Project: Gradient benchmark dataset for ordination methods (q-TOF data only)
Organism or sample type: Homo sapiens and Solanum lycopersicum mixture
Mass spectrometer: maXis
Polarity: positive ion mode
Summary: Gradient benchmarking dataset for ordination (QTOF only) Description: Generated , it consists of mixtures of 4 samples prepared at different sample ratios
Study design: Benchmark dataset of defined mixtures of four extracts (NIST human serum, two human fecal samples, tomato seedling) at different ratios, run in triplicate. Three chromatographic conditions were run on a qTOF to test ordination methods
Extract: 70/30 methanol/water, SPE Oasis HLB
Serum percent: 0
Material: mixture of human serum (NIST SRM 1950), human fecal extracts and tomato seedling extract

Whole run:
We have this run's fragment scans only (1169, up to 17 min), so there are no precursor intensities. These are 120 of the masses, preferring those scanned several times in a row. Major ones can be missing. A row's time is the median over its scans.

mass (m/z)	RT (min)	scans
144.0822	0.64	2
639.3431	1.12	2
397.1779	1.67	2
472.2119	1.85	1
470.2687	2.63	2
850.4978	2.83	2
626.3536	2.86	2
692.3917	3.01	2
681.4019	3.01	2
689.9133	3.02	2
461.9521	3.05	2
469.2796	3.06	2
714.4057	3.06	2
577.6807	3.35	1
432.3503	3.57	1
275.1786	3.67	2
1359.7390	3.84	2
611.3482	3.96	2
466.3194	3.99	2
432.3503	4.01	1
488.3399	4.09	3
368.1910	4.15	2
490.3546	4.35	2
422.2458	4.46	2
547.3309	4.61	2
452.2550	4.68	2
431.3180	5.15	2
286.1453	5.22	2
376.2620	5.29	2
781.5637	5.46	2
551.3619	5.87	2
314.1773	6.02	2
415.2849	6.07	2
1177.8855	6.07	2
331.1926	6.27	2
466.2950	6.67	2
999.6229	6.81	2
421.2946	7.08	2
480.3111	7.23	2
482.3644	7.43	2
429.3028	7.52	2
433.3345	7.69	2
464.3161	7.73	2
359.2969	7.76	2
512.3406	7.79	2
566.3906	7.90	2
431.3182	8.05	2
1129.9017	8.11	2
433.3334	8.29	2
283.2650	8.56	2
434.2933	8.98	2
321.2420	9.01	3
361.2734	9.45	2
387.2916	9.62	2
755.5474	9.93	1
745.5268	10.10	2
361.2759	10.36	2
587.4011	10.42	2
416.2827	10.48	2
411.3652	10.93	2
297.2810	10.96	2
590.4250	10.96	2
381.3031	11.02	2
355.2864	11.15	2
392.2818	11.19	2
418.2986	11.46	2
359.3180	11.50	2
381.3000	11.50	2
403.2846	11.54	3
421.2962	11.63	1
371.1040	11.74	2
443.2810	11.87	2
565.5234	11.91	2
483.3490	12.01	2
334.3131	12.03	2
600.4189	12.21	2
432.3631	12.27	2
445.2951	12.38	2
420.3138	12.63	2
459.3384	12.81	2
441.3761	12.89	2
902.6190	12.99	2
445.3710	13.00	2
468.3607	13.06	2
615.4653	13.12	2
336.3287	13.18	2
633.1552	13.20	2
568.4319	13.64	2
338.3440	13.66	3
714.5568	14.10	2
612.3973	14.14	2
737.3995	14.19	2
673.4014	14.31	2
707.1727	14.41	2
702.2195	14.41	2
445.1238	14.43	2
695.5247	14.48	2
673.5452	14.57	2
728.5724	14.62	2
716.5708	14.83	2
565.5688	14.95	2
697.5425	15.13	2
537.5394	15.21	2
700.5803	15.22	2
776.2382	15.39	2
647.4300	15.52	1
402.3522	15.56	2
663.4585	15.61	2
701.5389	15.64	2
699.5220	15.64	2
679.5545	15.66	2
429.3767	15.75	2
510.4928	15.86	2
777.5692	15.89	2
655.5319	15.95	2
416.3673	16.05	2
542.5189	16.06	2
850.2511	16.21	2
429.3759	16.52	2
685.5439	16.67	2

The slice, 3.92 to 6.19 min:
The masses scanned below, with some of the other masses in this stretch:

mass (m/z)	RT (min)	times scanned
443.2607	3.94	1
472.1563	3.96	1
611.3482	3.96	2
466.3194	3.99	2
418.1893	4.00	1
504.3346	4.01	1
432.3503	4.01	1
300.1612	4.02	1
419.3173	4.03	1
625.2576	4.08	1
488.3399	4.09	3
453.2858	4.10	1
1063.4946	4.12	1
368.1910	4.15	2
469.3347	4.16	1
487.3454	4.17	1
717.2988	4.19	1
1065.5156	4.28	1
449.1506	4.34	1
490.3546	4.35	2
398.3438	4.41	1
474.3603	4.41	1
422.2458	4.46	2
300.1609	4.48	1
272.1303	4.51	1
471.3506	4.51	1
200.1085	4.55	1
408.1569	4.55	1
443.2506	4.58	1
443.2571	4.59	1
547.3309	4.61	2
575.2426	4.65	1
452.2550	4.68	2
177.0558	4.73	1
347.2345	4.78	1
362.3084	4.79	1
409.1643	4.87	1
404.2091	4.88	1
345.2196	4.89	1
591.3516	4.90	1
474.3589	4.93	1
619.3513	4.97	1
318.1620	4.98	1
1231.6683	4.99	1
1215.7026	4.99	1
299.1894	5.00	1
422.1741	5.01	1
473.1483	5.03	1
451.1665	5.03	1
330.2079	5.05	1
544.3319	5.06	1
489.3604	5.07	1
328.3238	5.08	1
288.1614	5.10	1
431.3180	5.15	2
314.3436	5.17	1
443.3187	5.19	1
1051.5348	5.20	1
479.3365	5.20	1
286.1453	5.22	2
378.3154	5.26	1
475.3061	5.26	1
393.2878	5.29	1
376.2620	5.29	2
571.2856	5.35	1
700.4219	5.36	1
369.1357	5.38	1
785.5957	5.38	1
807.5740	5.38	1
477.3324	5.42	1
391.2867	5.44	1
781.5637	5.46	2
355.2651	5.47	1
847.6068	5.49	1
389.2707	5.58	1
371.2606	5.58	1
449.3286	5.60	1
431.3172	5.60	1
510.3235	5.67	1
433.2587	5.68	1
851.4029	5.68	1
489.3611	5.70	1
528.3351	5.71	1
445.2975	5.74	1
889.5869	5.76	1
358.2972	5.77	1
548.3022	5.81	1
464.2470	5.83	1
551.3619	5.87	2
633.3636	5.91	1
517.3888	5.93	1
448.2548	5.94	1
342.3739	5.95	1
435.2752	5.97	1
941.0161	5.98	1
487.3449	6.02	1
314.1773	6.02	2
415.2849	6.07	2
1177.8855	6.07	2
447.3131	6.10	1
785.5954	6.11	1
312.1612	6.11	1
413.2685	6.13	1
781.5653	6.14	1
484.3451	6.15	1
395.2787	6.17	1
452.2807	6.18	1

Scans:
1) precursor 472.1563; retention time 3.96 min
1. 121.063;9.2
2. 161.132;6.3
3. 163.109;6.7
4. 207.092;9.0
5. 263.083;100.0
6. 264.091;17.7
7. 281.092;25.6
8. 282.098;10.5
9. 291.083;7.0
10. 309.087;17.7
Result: By mass alone: 161.132 C12H17+. Formula candidates: C23H26N3O6S+, score 0.15. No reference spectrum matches.

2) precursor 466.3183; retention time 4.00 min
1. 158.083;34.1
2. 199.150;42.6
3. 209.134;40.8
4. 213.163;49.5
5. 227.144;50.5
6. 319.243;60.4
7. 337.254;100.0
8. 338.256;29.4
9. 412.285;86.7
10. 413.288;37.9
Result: Level 2: glycocholic acid | C26H43NO6 | [M+H]+ | CC(CCC(=O)NCC(=O)O)C1CCC2C3C(O)CC4CC(O)CCC4(C)C3CC(O)C12C Regioisomers cannot be ruled out by MS2. Class: Steroids and steroid derivatives.
Fragment ions: 412.285 C26H38NO3+ (3 H2O lost); 337.254 C24H33O+; 319.243 C24H31+; 227.144 C16H19O+; 213.163 C16H21+; 209.134 C16H17+

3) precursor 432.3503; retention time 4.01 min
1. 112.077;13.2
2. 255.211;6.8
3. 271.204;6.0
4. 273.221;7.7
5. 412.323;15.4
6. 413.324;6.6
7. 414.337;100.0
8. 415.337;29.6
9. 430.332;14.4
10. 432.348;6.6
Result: Ion C27H46NO3+, likely [M+H]+ of C27H45NO3; structure open. Estimated probability 0.95. Likely class: Steroids and steroid derivatives.
Structure candidates for C27H45NO3 [M+H]+, most likely first: CC1CNC2C(C)C3C(CC4C5CCC6CC(O)CCC6(C)C5CCC43C)OC2(O)C1, p=0.11; CC1CNC2(CC1O)OC1CC3C4CCC5CC(O)CCC5(C)C4CCC3(C)C1C2C, p=0.06; Peimine, CC1CCC2N(C1)CC1C3CC4C(CC(O)C5CC(O)CCC54C)C3CCC1C2(C)O, p=0.04; other, p=0.79
Fragment ions: 432.348 C27H46NO3+ precursor; 414.337 C27H44NO2+ (H2O lost); 273.221 C19H29O+ (C8H17NO2 lost); 255.211 C19H27+ (C8H19NO3 lost); 112.077 C6H10NO+

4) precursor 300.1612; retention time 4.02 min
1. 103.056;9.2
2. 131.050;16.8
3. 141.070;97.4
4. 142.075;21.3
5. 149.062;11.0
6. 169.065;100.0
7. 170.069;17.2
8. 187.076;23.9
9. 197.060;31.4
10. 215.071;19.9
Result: The ion is C18H22NO3+. Estimated probability 1.00.
Fragment ions: 215.071 C13H11O3+ (C5H11N lost); 197.060 C13H9O2+ (C5H13NO lost); 187.076 C12H11O2+ (C6H11NO lost); 169.065 C12H9O+ (C6H13NO2 lost); 141.070 C11H9+ (C7H13NO3 lost); 131.050 C9H7O+ (C9H15NO2 lost)

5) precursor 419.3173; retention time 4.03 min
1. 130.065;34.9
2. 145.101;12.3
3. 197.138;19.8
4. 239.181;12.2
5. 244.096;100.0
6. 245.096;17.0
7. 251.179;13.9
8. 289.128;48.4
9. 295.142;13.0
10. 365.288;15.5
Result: Ion formula probably C26H43O4+. This scan alone may not settle the call. Much of the strong signal is not assigned to this ion.

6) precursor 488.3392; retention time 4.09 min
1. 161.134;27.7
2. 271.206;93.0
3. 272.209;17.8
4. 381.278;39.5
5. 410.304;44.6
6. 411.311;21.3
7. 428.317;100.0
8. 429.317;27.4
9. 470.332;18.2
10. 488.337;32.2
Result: Ion C29H46NO5+, likely [M+H]+ of C29H45NO5; structure open. Estimated probability 0.96. Likely class: Steroids and steroid derivatives.
Fragment ions: 488.337 C29H46NO5+ precursor; 428.317 C27H42NO3+ (C2H4O2 lost); 411.311 C24H43O5+ (C5H3N lost); 410.304 C27H40NO2+ (C2H6O3 lost); 381.278 C26H37O2+ (C3H9NO3 lost); 271.206 C19H27O+

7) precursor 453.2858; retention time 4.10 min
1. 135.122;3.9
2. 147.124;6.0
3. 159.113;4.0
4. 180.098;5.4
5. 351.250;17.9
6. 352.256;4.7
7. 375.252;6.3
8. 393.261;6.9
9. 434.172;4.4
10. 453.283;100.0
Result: Mass differences fit C2H4O2 to 393.261. By mass alone: 159.113 C7H15N2O2+, 147.124 C5H15N4O+. No confident formula. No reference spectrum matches.

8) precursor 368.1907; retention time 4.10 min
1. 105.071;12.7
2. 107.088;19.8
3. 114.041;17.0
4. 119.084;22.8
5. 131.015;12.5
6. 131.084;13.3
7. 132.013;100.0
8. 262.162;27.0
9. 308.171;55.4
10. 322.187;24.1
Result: Ion formula probably C19H30NO4S+. This scan alone may not settle the call.

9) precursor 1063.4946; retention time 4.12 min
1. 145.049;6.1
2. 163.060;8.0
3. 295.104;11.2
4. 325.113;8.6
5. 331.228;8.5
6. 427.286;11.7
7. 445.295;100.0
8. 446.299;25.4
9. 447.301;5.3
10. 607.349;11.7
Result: Ion C50H79O24+, likely [M+H]+ of C50H78O24; structure open. Estimated probability 0.97. Likely class: Steroids and steroid derivatives.
Fragment ions: 607.349 C33H51O10+; 445.295 C27H41O5+; 427.286 C27H39O4+; 331.228 C21H31O3+; 325.113 C12H21O10+; 295.104 C11H19O9+; 163.060 C6H11O5+; 145.049 C6H9O4+

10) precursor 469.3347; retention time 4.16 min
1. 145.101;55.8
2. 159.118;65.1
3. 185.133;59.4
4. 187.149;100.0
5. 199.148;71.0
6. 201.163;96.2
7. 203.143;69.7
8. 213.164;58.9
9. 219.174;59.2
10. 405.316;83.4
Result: Level 3: related to the [M+H]+ ion of a known compound, C=C(C)C1CCC2(C(=O)O)CCC3(C)C(CCC4C5(C)CCC(=O)C(C)(C)C5C(O)CC43C)C12, with -H2 (-2.0157 Da). Formula C30H44O4, [M+H]+. Treat the relationship as a lead only.
Fragment ions: 405.316 C29H41O+ (CH2O2 + H2O lost); 219.174 C15H23O+; 213.164 C16H21+; 203.143 C14H19O+; 201.163 C15H21+; 199.148 C15H19+; 187.149 C14H19+; 185.133 C14H17+; 159.118 C12H15+; 145.101 C11H13+

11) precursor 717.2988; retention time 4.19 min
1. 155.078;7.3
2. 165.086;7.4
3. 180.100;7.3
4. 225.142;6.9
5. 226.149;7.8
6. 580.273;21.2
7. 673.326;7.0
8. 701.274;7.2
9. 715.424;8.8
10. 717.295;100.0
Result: No confident formula. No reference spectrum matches.

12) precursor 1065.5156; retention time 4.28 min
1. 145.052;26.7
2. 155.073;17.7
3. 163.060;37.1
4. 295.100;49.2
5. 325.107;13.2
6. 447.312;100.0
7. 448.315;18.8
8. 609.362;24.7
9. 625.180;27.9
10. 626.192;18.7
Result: Ion C50H81O24+, likely [M+H]+ of C50H80O24; structure open. Estimated probability 0.92. Likely class: Steroids and steroid derivatives.
Structure candidates for C50H80O24 [M+H]+, most likely first: CC1CCC2(OC1)OC1CC3C4CCC5CC(OC6OC(CO)C(OC7OC(CO)C(O)C(OC8OCC(O)C(O)C8O)C7OC7OC(CO)C(O)C(O)C7O)C(O)C6O)C(O)CC5(C)C4CC(=O)C3(C)C1C2C, p=0.10; CC1CCC2(OC1)OC1CC3C4CC(O)C5CC(OC6OC(CO)C(OC7OC(CO)C(OC8OCC(O)C(O)C8O)C(O)C7OC7OC(CO)C(O)C(O)C7O)C(O)C6O)CCC5(C)C4CC(=O)C3(C)C1C2C, p=0.04; CC1CCC2(OC1)OC1CC3C4CC(O)C5CC(OC6OC(CO)C(OC7OC(CO)C(O)C(OC8OCC(O)C(O)C8O)C7OC7OC(CO)C(O)C(O)C7O)C(O)C6O)CCC5(C)C4CC(=O)C3(C)C1C2C, p=0.03; other, p=0.83
Fragment ions: 625.180 C21H37O21+; 609.362 C33H53O10+; 447.312 C27H43O5+; 325.107 C19H17O5+; 163.060 C6H11O5+

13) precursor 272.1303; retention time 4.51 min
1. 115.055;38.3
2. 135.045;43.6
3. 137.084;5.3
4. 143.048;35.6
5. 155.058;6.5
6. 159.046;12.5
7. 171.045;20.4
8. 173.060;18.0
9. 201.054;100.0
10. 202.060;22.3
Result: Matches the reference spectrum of Piperyline. Formula C16H17NO3, ion [M+H]+, structure O=C(C=CC=Cc1ccc2c(c1)OCO2)N1CCCC1. Compound class: Benzodioxoles.
Fragment ions: 201.054 C12H9O3+ (piece *C(=O)C=CC=Cc1ccc2c(c1)OCO2); 173.060 C11H9O2+ (piece *C=CC=Cc1ccc2c(c1)OCO2); 171.045 C11H7O2+ (C5H11NO lost); 143.048 C10H7O+ (C6H11NO2 lost); 135.045 C8H7O2+ (C8H11NO lost); 115.055 C9H7+ (C7H11NO3 lost)

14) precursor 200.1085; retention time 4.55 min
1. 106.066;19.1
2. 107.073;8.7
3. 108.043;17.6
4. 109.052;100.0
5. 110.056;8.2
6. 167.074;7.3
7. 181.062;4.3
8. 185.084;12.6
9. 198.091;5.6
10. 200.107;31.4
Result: Ion C13H14NO+, likely [M+H]+ of C13H13NO; structure open. Estimated probability 0.96. Likely class: Benzene and substituted derivatives.
Fragment ions: 200.107 C13H14NO+ precursor; 185.084 C12H11NO+•; 109.052 C6H7NO+•; 106.066 C7H8N+ (C6H6O lost)

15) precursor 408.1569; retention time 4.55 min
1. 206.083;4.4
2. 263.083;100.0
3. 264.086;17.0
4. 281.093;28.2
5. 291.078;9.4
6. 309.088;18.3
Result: Ion C22H22N3O5+, likely [M+H]+ of C22H21N3O5; structure open. Estimated probability 0.92.
Structure candidates for C22H21N3O5 [M+H]+, most likely first: CC(C)C(NC(=O)c1cc2c([nH]c3ccccc32)c(-c2ccc(CO)o2)n1)C(=O)O (in silico), p=0.23; other, p=0.77
Fragment ions: 309.088 C17H13N2O4+ (C5H9NO lost); 291.078 C17H11N2O3+ (C5H11NO2 lost); 281.093 C16H13N2O3+ (C6H9NO2 lost); 263.083 C16H11N2O2+ (C6H11NO3 lost)

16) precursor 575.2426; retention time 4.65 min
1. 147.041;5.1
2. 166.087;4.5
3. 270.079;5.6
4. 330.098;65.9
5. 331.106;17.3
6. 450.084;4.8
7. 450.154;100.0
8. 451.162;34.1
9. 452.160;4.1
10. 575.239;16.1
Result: Formula candidates: C32H35N2O8+, score 0.13. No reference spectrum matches.

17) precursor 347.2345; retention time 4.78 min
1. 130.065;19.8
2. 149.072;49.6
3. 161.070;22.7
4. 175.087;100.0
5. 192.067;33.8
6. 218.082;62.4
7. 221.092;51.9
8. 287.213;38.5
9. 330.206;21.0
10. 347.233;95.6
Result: Ion C20H31N2O3+, likely [M+H]+ of C20H30N2O3; structure open. Estimated probability 0.88.
Fragment ions: 347.233 C20H31N2O3+ precursor; 330.206 C20H28NO3+ (NH3 lost); 287.213 C18H27N2O+ (C2H4O2 lost); 221.092 C11H13N2O3+ (C9H18 lost); 218.082 C12H12NO3+ (C8H19N lost); 175.087 C10H11N2O+ (C10H20O2 lost); 161.070 C9H9N2O+ (C11H22O2 lost); 149.072 C8H9N2O+ (C12H22O2 lost); 130.065 C9H8N+

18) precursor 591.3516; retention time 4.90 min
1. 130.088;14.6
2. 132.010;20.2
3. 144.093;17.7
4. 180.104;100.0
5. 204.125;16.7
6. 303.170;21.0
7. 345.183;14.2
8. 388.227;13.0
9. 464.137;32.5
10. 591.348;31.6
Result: No confident formula. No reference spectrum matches.

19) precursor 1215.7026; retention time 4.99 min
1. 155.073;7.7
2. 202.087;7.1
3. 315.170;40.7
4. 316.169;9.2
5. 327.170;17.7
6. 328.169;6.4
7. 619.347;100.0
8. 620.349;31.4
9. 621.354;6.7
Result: Ion formula probably C66H96N8NaO12+. Much of the strong signal is not assigned to this ion.

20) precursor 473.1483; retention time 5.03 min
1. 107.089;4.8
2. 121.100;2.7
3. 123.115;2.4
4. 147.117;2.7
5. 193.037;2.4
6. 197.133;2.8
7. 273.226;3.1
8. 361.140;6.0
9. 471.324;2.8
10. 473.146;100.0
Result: Likely N-acetylamlodipine, CCOC(=O)C1=C(COCCNC(C)=O)NC(C)=C(C(=O)OC)C1c1ccccc1Cl (C22H27ClN2O6, [M+Na]+). This ion alone may not settle the call. Estimated probability 0.72.
Fragment ions: 473.146 C22H27ClN2NaO6+ precursor; 197.133 C15H17+; 147.117 C11H15+

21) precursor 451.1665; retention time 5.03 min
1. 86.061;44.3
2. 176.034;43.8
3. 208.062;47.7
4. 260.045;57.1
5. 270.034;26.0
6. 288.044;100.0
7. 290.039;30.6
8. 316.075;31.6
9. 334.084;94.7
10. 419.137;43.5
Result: Elutes with scan 20, and the two masses fit one molecule, C22H27ClN2O6, as [M+Na]+ there and [M+H]+ here. The ion is then C22H28ClN2O6+.
Structure candidates for C22H27ClN2O6 [M+H]+, most likely first: N-acetylamlodipine, CCOC(=O)C1=C(COCCNC(C)=O)NC(C)=C(C(=O)OC)C1c1ccccc1Cl, p=0.52; other, p=0.48
Fragment ions: 419.137 C21H24ClN2O5+ (CH4O lost); 334.084 C17H17ClNO4+ (C5H11NO2 lost); 316.075 C17H15ClNO3+ (C5H13NO3 lost); 260.045 C11H13ClO5+•; 208.062 C13H8N2O+•; 176.034 C9H6NO3+; 86.061 C4H8NO+

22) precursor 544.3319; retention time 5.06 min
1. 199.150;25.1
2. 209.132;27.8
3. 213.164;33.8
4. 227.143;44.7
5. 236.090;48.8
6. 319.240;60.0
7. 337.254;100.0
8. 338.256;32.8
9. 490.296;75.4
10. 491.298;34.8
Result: Ion C31H46NO7+, likely [M+H]+ of C31H45NO7; structure open. Estimated probability 0.96. Likely class: Steroids and steroid derivatives.
Structure candidates for C31H45NO7 [M+H]+, most likely first: CC(CCC(=O)Nc1ccc(O)c(C(=O)O)c1)C1CCC2C3C(O)CC4CC(O)CCC4(C)C3CC(O)C12C (in silico), p=0.19; other, p=0.81
Fragment ions: 490.296 C31H40NO4+ (3 H2O lost); 337.254 C24H33O+; 227.143 C16H19O+; 213.164 C16H21+; 209.132 C16H17+

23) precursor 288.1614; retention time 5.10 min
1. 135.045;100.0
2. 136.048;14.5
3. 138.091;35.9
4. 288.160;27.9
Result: [M+H]+ of Piperanine (C17H21NO3); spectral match. C1CCCCN1C(=O)C=CCCc1ccc2c(c1)OCO2. Class: Organoheterocyclic compounds / Benzodioxoles.
Fragment ions: 288.160 C17H22NO3+ precursor; 138.091 C8H12NO+ (piece *C=CC(=O)N1CCCCC1); 135.045 C8H7O2+ methylenedioxybenzyl or methoxybenzoyl

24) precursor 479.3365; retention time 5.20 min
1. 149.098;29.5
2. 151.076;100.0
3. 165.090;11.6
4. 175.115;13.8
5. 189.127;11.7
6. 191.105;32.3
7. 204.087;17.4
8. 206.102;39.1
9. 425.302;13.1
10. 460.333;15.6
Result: Mass differences fit 3 H2O to 425.302. No confident formula. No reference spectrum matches.

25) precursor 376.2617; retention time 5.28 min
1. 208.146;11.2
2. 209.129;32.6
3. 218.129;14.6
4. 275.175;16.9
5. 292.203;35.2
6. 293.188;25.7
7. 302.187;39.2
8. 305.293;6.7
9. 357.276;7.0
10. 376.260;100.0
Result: The ion is C21H34N3O3+. Estimated probability 0.94. Likely class: Benzene and substituted derivatives.
Fragment ions: 376.260 C21H34N3O3+ precursor; 302.187 C17H24N3O2+ (C4H10O lost); 293.188 C19H23N3+•; 292.203 C16H26N3O2+ (C5H8O lost); 275.175 C16H23N2O2+ (C5H11NO lost); 218.129 C12H16N3O+ (C9H18O2 lost); 209.129 C11H17N2O2+ (C10H17NO lost)

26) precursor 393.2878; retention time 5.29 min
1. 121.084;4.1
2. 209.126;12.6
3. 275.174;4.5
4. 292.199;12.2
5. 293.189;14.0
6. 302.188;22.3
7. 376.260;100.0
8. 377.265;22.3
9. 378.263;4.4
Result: Tentatively CC(C)(C)C(=O)Nc1cc(NC(=O)C(C)(C)C)cc(NC(=O)C(C)(C)C)c1 or a related isomer (C21H33N3O3, [M+NH4]+). Estimated probability 0.52. Likely class: Benzene and substituted derivatives.
Structure candidates for C21H33N3O3 [M+NH4]+, most likely first: CC(C)(C)C(=O)Nc1cc(NC(=O)C(C)(C)C)cc(NC(=O)C(C)(C)C)c1, p=0.38; N-[3,5-bis(2-methylbutanoylamino)phenyl]-2-methylbutanamide, CCC(C)C(=O)Nc1cc(NC(=O)C(C)CC)cc(NC(=O)C(C)CC)c1, p=0.05; other, p=0.57
Fragment ions: 376.260 C21H34N3O3+ (NH3 lost); 302.188 C19H26O3+•; 293.189 C19H23N3+•

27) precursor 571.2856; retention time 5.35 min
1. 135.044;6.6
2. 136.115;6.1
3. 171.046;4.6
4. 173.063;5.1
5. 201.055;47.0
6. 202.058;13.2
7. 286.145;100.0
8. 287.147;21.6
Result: The ion is C34H39N2O6+. Estimated probability 1.00. Likely class: Benzodioxoles.
Fragment ions: 286.145 C17H20NO3+; 201.055 C12H9O3+; 135.044 C8H7O2+

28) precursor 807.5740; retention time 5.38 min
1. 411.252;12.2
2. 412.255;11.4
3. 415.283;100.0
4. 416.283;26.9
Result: The ion is C48H80NaO8+. Estimated probability 0.93. Likely class: Steroids and steroid derivatives.

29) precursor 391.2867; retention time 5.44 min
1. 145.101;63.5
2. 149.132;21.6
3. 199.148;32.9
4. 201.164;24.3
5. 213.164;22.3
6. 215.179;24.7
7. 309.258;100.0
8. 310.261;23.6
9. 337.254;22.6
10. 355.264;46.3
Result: Neutral formula C24H38O4 ([M+H]+); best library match 12-Ketolithocholic acid, SMILES CC(CCC(=O)O)C1CCC2C3CCC4CC(O)CCC4(C)C3CC(=O)C12C. Compound class: Lipids and lipid-like molecules / Steroids and steroid derivatives.
Fragment ions: 355.264 C24H35O2+ (2 H2O lost); 337.254 C24H33O+ (3 H2O lost); 309.258 C23H33+; 215.179 C16H23+ (C8H16O4 lost); 213.164 C16H21+ (C8H18O4 lost); 201.164 C15H21+ (C9H18O4 lost); 199.148 C15H19+ (C9H20O4 lost); 149.132 C11H17+; 145.101 C11H13+

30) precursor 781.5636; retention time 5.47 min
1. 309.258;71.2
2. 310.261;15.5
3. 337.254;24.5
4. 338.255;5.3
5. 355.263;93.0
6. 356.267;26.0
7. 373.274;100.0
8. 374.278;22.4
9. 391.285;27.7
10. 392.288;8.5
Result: Comes out with scan 29, and the two masses fit one molecule, C24H38O4, as [M+H]+ there and [2M+H]+ here. That would make the ion C48H77O8+.
Fragment ions: 391.285 C24H39O4+; 373.274 C24H37O3+; 355.263 C24H35O2+; 337.254 C24H33O+; 309.258 C23H33+

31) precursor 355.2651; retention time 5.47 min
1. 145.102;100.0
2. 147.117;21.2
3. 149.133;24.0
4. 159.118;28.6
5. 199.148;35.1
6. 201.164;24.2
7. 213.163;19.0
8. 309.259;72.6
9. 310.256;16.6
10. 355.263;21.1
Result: Comes out with scan 29, and the two masses fit one molecule, C24H38O4, as [M+H]+ there and [M+H-2H2O]+ here. The ion is then C24H35O2+.
Fragment ions: 355.263 C24H35O2+ precursor; 309.259 C23H33+ (CH2O2 lost); 201.164 C15H21+ (C9H14O2 lost); 199.148 C15H19+ (C9H16O2 lost); 159.118 C12H15+ (C12H20O2 lost); 149.133 C11H17+; 147.117 C11H15+; 145.102 C11H13+

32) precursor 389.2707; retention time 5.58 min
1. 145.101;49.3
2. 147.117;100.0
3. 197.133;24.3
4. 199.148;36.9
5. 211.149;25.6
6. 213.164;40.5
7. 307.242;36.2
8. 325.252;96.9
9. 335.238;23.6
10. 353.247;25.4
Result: Tentatively 3,12-Diketocholanic acid, CC(CCC(=O)O)C1CCC2C3CCC4CC(=O)CCC4(C)C3CC(=O)C12C or a related isomer (C24H36O4, [M+H]+). Estimated probability 0.52. Likely class: Steroids and steroid derivatives.
Structure candidates for C24H36O4 [M+H]+, most likely first: 3,12-Diketocholanic acid, CC(CCC(=O)O)C1CCC2C3CCC4CC(=O)CCC4(C)C3CC(=O)C12C, p=0.41; 7,12-Dioxo-5beta-cholan-24-oic acid, CC(CCC(=O)O)C1CCC2C3C(=O)CC4CCCCC4(C)C3CC(=O)C12C, p=0.03; other, p=0.56
Fragment ions: 353.247 C24H33O2+ (2 H2O lost); 335.238 C24H31O+ (3 H2O lost); 325.252 C23H33O+ (CH2O2 + H2O lost); 307.242 C23H31+; 213.164 C16H21+ (C8H16O4 lost); 211.149 C16H19+ (C8H18O4 lost); 199.148 C15H19+ (C9H18O4 lost); 197.133 C15H17+ (C9H20O4 lost); 147.117 C11H15+; 145.101 C11H13+

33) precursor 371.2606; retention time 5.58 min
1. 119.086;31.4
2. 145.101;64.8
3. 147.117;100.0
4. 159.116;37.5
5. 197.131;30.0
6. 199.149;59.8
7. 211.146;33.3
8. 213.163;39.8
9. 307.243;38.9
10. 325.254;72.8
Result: Comes out with scan 32, and the two masses fit one molecule, C24H36O4, as [M+H]+ there and [M+H-H2O]+ here. So this ion is probably C24H35O3+.
Fragment ions: 325.254 C23H33O+ (CH2O2 lost); 307.243 C23H31+ (CH2O2 + H2O lost); 213.163 C16H21+ (C8H14O3 lost); 199.149 C15H19+ (C9H16O3 lost); 159.116 C12H15+; 147.117 C11H15+; 145.101 C11H13+; 119.086 C9H11+

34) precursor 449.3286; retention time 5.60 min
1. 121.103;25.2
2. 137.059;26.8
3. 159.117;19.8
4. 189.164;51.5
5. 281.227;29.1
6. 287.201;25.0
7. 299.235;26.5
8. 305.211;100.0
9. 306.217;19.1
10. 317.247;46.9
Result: Ion C27H45O5+, likely [M+H]+ of C27H44O5; structure open. Estimated probability 0.95.
Structure candidates for C27H44O5 [M+H]+, most likely first: Digitogenin, CC1CCC2(OC1)OC1C(O)C3C4CCC5CC(O)C(O)CC5(C)C4CCC3(C)C1C2C, p=0.15; Agigenin, CC1CCC2(OC1)OC1CC3C4CC(O)C5CC(O)C(O)CC5(C)C4CCC3(C)C1C2C, p=0.09; CC1CCC2(OC1)OC1CC3C4CCC5C(O)C(O)C(O)CC5(C)C4CCC3(C)C1C2C, p=0.03; other, p=0.73
Fragment ions: 317.247 C21H33O2+ (C6H12O3 lost); 305.211 C19H29O3+ (C8H16O2 lost); 287.201 C19H27O2+ (C8H18O3 lost); 189.164 C14H21+; 159.117 C12H15+

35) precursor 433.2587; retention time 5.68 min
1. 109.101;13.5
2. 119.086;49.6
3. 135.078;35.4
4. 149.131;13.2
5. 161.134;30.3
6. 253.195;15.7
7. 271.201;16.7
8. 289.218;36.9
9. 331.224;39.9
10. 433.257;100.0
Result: Ion formula probably C23H38NaO6+. Estimated probability 0.76.
Fragment ions: 433.257 C23H38NaO6+ precursor; 331.224 C19H32NaO3+ (C4H6O3 lost); 289.218 C19H29O2+ (C4H9NaO4 lost); 135.078 C7H12NaO+; 119.086 C9H11+; 109.101 C8H13+

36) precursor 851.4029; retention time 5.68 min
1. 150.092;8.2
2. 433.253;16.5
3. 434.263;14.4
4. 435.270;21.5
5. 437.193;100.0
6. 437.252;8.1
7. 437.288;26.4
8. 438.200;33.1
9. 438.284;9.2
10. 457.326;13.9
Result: Ion formula probably C48H60NaO12+. This ion alone may not settle the call. Estimated probability 0.63.
Fragment ions: 437.193 C24H30NaO6+; 434.263 C23H39NaO6+•; 433.253 C32H33O+

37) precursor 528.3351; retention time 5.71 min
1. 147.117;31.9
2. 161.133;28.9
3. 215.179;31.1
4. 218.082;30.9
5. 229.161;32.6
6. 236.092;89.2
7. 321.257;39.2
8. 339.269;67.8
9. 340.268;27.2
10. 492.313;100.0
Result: Ion C31H46NO6+, likely [M+H]+ of C31H45NO6; structure open. Estimated probability 0.96. Likely class: Steroids and steroid derivatives.
Structure candidates for C31H45NO6 [M+H]+, most likely first: CC(CCC(=O)Nc1ccc(O)c(C(=O)O)c1)C1CCC2C3CCC4CC(O)CCC4(C)C3CC(O)C12C (in silico), p=0.18; CC(CCC(=O)Nc1ccc(O)c(C(=O)O)c1)C1CCC2C3C(O)CC4CC(O)CCC4(C)C3CCC12C, p=0.06; other, p=0.76
Fragment ions: 492.313 C31H42NO4+ (2 H2O lost); 339.269 C24H35O+ (C7H11NO5 lost); 321.257 C24H33+; 236.092 C12H14NO4+; 218.082 C12H12NO3+; 215.179 C16H23+; 161.133 C12H17+; 147.117 C11H15+

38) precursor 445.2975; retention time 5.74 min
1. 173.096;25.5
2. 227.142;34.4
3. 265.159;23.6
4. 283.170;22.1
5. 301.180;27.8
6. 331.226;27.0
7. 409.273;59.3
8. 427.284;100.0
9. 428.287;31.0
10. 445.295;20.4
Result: Ion C27H41O5+, likely [M+H]+ of C27H40O5; structure open. Estimated probability 0.91.
Structure candidates for C27H40O5 [M+H]+, most likely first: CC1CCC2(OC1)OC1CC3C4=C(CC(=O)C3(C)C1C2C)C1(C)CC(O)C(O)CC1CC4, p=0.24; CC1CCC2(OC1)OC1CC3C4C(=O)C=C5CC(O)CCC5(C)C4CC(O)C3(C)C1C2C, p=0.03; other, p=0.73
Fragment ions: 445.295 C27H41O5+ precursor; 427.284 C27H39O4+ (H2O lost); 409.273 C27H37O3+ (2 H2O lost); 331.226 C21H31O3+ (C6H10O2 lost); 301.180 C19H25O3+ (C8H16O2 lost); 283.170 C19H23O2+ (C8H18O3 lost); 227.142 C16H19O+; 173.096 C12H13O+

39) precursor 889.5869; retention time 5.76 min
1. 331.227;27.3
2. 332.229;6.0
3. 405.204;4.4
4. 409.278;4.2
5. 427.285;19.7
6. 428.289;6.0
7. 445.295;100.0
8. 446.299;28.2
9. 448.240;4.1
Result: Appears at about the same time as scan 38, and together they fit one molecule, C27H40O5, as [M+H]+ there and [2M+H]+ here. So this ion is probably C54H81O10+.
Fragment ions: 445.295 C27H41O5+; 427.285 C27H39O4+; 331.227 C21H31O3+

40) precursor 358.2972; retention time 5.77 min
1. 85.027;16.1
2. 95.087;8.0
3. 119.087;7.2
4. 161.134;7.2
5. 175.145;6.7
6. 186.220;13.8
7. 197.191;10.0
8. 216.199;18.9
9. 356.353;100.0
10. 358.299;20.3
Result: Ion formula probably C20H40NO4+. Much of the strong signal is not assigned to this ion.

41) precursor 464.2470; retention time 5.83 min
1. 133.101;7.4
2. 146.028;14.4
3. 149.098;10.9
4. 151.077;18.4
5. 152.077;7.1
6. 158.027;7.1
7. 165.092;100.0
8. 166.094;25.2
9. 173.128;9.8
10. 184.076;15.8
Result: By mass alone: 133.101 C10H13+. No confident formula. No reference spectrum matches.

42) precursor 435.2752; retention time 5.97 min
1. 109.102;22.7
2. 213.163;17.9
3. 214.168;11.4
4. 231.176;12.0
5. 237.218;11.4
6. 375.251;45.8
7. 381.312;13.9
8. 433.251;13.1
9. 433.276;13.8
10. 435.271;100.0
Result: Mass differences fit C2H4O2 to 375.251. By mass alone: 109.102 C8H13+. No confident formula. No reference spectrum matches.

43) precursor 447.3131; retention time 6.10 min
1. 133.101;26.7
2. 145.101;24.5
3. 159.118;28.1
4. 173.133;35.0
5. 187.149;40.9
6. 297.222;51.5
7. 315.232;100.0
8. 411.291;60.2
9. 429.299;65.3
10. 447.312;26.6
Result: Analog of Hecogenin (CC1CCC2(OC1)OC1CC3C4CCC5CC(O)CCC5(C)C4CC(=O)C3(C)C1C2C); mass difference +15.9949, +O. Formula C27H42O5, [M+H]+. Treat the relationship as a lead only.
Fragment ions: 447.312 C27H43O5+ precursor; 429.299 C27H41O4+ (H2O lost); 411.291 C27H39O3+ (2 H2O lost); 315.232 C21H31O2+ (C6H12O3 lost); 297.222 C21H29O+ (C6H14O4 lost); 187.149 C14H19+; 173.133 C13H17+; 159.118 C12H15+; 145.101 C11H13+; 133.101 C10H13+

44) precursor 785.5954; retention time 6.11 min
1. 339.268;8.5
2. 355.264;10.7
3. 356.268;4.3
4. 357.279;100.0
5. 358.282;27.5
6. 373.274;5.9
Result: The ion is C48H81O8+. Estimated probability 1.00. Likely class: Steroids and steroid derivatives.
Fragment ions: 373.274 C24H37O3+; 357.279 C24H37O2+; 355.264 C24H35O2+; 339.268 C24H35O+

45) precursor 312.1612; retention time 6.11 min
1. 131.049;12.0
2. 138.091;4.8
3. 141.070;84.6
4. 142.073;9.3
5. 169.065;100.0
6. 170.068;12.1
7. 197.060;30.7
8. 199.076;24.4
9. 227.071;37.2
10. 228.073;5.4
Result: The ion is C19H22NO3+. Estimated probability 1.00. Likely class: Benzodioxoles.
Fragment ions: 227.071 C14H11O3+ (C5H11N lost); 199.076 C13H11O2+ (C6H11NO lost); 197.060 C13H9O2+ (C6H13NO lost); 169.065 C12H9O+ (C7H13NO2 lost); 141.070 C11H9+ (C8H13NO3 lost); 138.091 C8H12NO+ (C11H10O2 lost); 131.049 C9H7O+ (C10H15NO2 lost)

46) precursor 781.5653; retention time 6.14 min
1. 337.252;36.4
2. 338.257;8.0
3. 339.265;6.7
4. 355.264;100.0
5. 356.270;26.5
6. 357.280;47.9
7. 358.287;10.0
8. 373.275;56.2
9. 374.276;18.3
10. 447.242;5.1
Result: The ion is C48H77O8+. Estimated probability 0.98. Likely class: Steroids and steroid derivatives.
Fragment ions: 373.275 C24H37O3+; 357.280 C24H37O2+; 355.264 C24H35O2+; 337.252 C24H33O+

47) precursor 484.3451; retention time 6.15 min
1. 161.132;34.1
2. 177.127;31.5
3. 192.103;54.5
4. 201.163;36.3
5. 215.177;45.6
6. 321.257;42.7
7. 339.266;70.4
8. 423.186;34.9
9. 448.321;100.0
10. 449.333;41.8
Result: Mass differences fit 2 H2O to 448.321. By mass alone: 161.132 C12H17+. No confident formula. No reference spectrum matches.

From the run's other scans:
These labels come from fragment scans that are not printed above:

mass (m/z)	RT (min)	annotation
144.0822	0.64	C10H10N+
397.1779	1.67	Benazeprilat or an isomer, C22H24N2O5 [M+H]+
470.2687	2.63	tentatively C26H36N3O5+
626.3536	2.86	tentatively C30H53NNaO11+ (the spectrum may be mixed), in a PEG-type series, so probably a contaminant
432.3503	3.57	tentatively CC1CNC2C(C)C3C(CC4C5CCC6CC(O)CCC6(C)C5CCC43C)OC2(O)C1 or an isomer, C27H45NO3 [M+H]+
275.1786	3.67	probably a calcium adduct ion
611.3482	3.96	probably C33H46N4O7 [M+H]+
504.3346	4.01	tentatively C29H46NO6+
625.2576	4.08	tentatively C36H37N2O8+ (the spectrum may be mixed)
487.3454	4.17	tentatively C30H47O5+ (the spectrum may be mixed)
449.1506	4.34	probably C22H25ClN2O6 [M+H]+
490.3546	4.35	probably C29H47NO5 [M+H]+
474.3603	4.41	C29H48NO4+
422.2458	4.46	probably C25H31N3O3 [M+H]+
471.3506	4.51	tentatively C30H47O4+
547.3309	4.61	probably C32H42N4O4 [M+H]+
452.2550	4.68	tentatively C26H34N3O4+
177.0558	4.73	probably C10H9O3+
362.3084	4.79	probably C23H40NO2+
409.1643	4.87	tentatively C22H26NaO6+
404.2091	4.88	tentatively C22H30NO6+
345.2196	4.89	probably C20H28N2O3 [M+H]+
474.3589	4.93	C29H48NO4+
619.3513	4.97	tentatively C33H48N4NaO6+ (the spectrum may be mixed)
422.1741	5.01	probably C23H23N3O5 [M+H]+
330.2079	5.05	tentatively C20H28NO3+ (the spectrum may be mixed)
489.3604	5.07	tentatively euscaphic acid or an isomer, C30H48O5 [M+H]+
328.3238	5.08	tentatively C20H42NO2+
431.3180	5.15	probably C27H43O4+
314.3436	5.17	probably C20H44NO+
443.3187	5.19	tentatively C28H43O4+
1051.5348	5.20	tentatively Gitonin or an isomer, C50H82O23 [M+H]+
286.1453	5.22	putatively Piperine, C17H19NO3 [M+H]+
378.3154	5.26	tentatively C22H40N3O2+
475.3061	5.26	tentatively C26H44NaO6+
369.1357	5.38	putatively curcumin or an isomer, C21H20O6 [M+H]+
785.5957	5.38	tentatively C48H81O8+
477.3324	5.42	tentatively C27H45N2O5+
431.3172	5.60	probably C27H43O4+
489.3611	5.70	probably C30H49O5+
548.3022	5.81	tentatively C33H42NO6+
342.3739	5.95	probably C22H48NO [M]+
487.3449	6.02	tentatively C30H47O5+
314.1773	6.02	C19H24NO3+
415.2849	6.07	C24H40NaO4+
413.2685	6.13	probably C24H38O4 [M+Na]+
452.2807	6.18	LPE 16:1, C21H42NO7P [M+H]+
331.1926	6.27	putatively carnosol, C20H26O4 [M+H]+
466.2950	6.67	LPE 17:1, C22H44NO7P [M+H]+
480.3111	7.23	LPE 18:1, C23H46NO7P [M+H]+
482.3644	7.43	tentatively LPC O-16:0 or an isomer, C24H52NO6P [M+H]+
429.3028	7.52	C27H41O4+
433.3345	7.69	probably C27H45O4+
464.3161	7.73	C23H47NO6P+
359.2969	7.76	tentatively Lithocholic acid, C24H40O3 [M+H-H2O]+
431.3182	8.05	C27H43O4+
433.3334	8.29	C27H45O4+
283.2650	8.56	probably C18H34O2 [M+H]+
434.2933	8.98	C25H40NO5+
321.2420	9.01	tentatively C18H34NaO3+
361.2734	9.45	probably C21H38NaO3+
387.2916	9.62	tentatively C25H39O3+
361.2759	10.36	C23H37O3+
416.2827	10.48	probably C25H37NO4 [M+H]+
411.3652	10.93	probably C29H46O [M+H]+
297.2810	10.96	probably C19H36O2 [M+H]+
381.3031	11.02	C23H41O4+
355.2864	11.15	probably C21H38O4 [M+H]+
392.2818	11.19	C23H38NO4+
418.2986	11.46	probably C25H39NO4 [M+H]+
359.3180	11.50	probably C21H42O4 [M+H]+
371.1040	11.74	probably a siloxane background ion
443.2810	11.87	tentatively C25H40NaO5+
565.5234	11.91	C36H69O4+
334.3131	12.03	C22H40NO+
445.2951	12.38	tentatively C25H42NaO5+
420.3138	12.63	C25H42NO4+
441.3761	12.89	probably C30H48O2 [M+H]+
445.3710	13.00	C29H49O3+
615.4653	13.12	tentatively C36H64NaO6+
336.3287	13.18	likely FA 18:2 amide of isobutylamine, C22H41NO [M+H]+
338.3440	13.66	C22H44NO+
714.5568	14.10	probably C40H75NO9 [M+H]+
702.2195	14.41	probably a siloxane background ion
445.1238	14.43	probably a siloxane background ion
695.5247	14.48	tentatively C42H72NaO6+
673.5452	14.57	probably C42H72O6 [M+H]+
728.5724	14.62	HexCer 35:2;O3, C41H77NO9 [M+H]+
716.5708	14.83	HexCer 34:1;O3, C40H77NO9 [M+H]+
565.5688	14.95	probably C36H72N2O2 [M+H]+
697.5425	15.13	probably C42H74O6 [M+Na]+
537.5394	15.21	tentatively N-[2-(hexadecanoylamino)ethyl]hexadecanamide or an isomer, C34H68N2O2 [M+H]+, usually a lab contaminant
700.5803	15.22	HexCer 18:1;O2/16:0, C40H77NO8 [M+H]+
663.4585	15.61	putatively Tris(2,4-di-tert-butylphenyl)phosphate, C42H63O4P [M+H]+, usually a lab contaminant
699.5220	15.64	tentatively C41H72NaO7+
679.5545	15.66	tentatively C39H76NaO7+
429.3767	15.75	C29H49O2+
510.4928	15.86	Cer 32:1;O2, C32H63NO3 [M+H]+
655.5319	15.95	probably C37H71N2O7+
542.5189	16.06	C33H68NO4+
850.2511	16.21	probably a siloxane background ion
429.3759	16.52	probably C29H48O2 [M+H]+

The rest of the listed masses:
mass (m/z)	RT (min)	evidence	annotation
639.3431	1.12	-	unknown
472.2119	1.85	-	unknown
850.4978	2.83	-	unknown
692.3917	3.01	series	probably an ethoxylated polymer, one of a series 44.026 Da apart in neutral mass
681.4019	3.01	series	probably an ethoxylated polymer, one of a series 44.026 Da apart in neutral mass
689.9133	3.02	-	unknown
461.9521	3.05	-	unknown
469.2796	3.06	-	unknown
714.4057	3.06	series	probably an ethoxylated polymer, one of a series 44.026 Da apart in neutral mass
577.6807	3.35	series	probably an ethoxylated polymer, one of a series 44.026 Da apart in neutral mass
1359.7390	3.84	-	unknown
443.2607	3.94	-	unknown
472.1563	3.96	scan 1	unknown
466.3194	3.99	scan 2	putatively glycocholic acid, C26H43NO6 [M+H]+
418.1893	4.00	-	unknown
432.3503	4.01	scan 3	probably C27H45NO3 [M+H]+
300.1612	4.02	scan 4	C18H22NO3+
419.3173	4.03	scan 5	tentatively C26H43O4+ (the spectrum may be mixed)
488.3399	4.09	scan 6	probably C29H45NO5 [M+H]+
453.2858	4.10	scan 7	unknown
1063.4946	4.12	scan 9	probably C50H78O24 [M+H]+
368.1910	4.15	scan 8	tentatively C19H30NO4S+
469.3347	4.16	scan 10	probably C30H44O4 [M+H]+
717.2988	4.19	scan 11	unknown
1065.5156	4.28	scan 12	probably C50H80O24 [M+H]+
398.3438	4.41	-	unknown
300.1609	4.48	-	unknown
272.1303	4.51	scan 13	putatively Piperyline, C16H17NO3 [M+H]+
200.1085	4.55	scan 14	probably C13H13NO [M+H]+
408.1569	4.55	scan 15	probably C22H21N3O5 [M+H]+
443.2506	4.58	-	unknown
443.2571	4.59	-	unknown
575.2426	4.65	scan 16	unknown
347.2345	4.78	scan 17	probably C20H30N2O3 [M+H]+
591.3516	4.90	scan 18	unknown
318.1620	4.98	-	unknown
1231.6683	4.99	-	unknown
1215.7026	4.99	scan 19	tentatively C66H96N8NaO12+ (the spectrum may be mixed)
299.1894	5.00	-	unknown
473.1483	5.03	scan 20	likely N-acetylamlodipine, C22H27ClN2O6 [M+Na]+
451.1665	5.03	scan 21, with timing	probably [M+H]+ of the molecule that gives 473.1483 (likely N-acetylamlodipine)
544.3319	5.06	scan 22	probably C31H45NO7 [M+H]+
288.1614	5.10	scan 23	putatively Piperanine, C17H21NO3 [M+H]+
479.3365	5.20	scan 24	unknown
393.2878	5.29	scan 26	tentatively CC(C)(C)C(=O)Nc1cc(NC(=O)C(C)(C)C)cc(NC(=O)C(C)(C)C)c1 or an isomer, C21H33N3O3 [M+NH4]+, usually a lab contaminant
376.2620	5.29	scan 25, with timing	probably [M+H]+ of the molecule that gives 393.2878 (C21H33N3O3), usually a lab contaminant
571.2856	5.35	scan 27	C34H39N2O6+
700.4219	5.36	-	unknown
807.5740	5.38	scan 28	C48H80NaO8+
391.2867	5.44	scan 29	putatively 12-Ketolithocholic acid, C24H38O4 [M+H]+
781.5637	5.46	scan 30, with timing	probably [2M+H]+ of the molecule that gives 391.2867 (putatively 12-Ketolithocholic acid)
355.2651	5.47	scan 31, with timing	probably [M+H-2H2O]+ of the molecule that gives 391.2867 (putatively 12-Ketolithocholic acid)
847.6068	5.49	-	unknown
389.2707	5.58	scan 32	tentatively 3,12-Diketocholanic acid or an isomer, C24H36O4 [M+H]+
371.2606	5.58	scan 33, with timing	probably [M+H-H2O]+ of the molecule that gives 389.2707 (tentatively 3,12-Diketocholanic acid or an isomer)
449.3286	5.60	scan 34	probably C27H44O5 [M+H]+
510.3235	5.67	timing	probably [M+H-H2O]+ of the molecule that gives 528.3351 (C31H45NO6)
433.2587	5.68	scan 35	tentatively C23H38NaO6+
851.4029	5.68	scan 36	tentatively C48H60NaO12+
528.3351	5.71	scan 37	probably C31H45NO6 [M+H]+
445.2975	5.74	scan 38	probably C27H40O5 [M+H]+
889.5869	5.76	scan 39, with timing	probably [2M+H]+ of the molecule that gives 445.2975 (C27H40O5)
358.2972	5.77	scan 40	tentatively C20H40NO4+ (the spectrum may be mixed)
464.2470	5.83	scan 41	unknown
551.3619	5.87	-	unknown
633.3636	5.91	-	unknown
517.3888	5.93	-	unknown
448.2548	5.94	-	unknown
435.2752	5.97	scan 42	unknown
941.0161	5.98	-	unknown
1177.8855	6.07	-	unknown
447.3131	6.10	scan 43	probably C27H42O5 [M+H]+
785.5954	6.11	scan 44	C48H81O8+
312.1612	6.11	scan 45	C19H22NO3+
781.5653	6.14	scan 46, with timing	probably [2M+H]+ of the molecule that gives 413.2685 (C24H38O4)
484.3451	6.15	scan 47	unknown
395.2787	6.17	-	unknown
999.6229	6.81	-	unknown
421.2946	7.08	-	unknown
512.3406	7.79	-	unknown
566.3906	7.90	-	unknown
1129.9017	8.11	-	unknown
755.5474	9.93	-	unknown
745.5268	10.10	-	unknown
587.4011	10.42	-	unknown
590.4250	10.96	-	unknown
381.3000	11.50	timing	probably [M+Na]+ of the molecule that gives 359.3180 (C21H42O4)
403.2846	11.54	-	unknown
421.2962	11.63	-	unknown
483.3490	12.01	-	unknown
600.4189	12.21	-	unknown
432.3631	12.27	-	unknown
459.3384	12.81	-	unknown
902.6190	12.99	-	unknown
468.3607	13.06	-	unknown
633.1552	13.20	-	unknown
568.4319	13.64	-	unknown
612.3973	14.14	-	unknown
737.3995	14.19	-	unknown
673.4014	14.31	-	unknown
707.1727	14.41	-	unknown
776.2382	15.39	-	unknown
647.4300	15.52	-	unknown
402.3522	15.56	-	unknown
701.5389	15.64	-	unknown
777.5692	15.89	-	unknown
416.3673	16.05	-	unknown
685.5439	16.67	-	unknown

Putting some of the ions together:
- At 5.03 min, 2 masses probably come from one molecule, likely N-acetylamlodipine (C22H27ClN2O6): 473.1483 [M+Na]+ and 451.1665 [M+H]+.
- At 5.29 min, 2 masses probably come from one molecule, tentatively CC(C)(C)C(=O)Nc1cc(NC(=O)C(C)(C)C)cc(NC(=O)C(C)(C)C)c1 or an isomer (C21H33N3O3), usually a lab contaminant: 393.2878 [M+NH4]+ and 376.2620 [M+H]+.
- At 5.44 min, 3 masses probably come from one molecule, putatively 12-Ketolithocholic acid (C24H38O4): 391.2867 [M+H]+, 355.2651 [M+H-2H2O]+ and 781.5637 [2M+H]+.
- At 5.58 min, 2 masses probably come from one molecule, tentatively 3,12-Diketocholanic acid or an isomer (C24H36O4): 389.2707 [M+H]+ and 371.2606 [M+H-H2O]+.
- At 5.71 min, 2 masses probably come from one molecule, C31H45NO6: 528.3351 [M+H]+ and 510.3235 [M+H-H2O]+.
- At 5.74 min, 2 masses probably come from one molecule, C27H40O5: 445.2975 [M+H]+ and 889.5869 [2M+H]+.
- At 6.13 min, 2 masses probably come from one molecule, C24H38O4: 413.2685 [M+Na]+ and 781.5653 [2M+H]+.
- At 11.50 min, 2 masses probably come from one molecule, C21H42O4: 359.3180 [M+H]+ and 381.3000 [M+Na]+.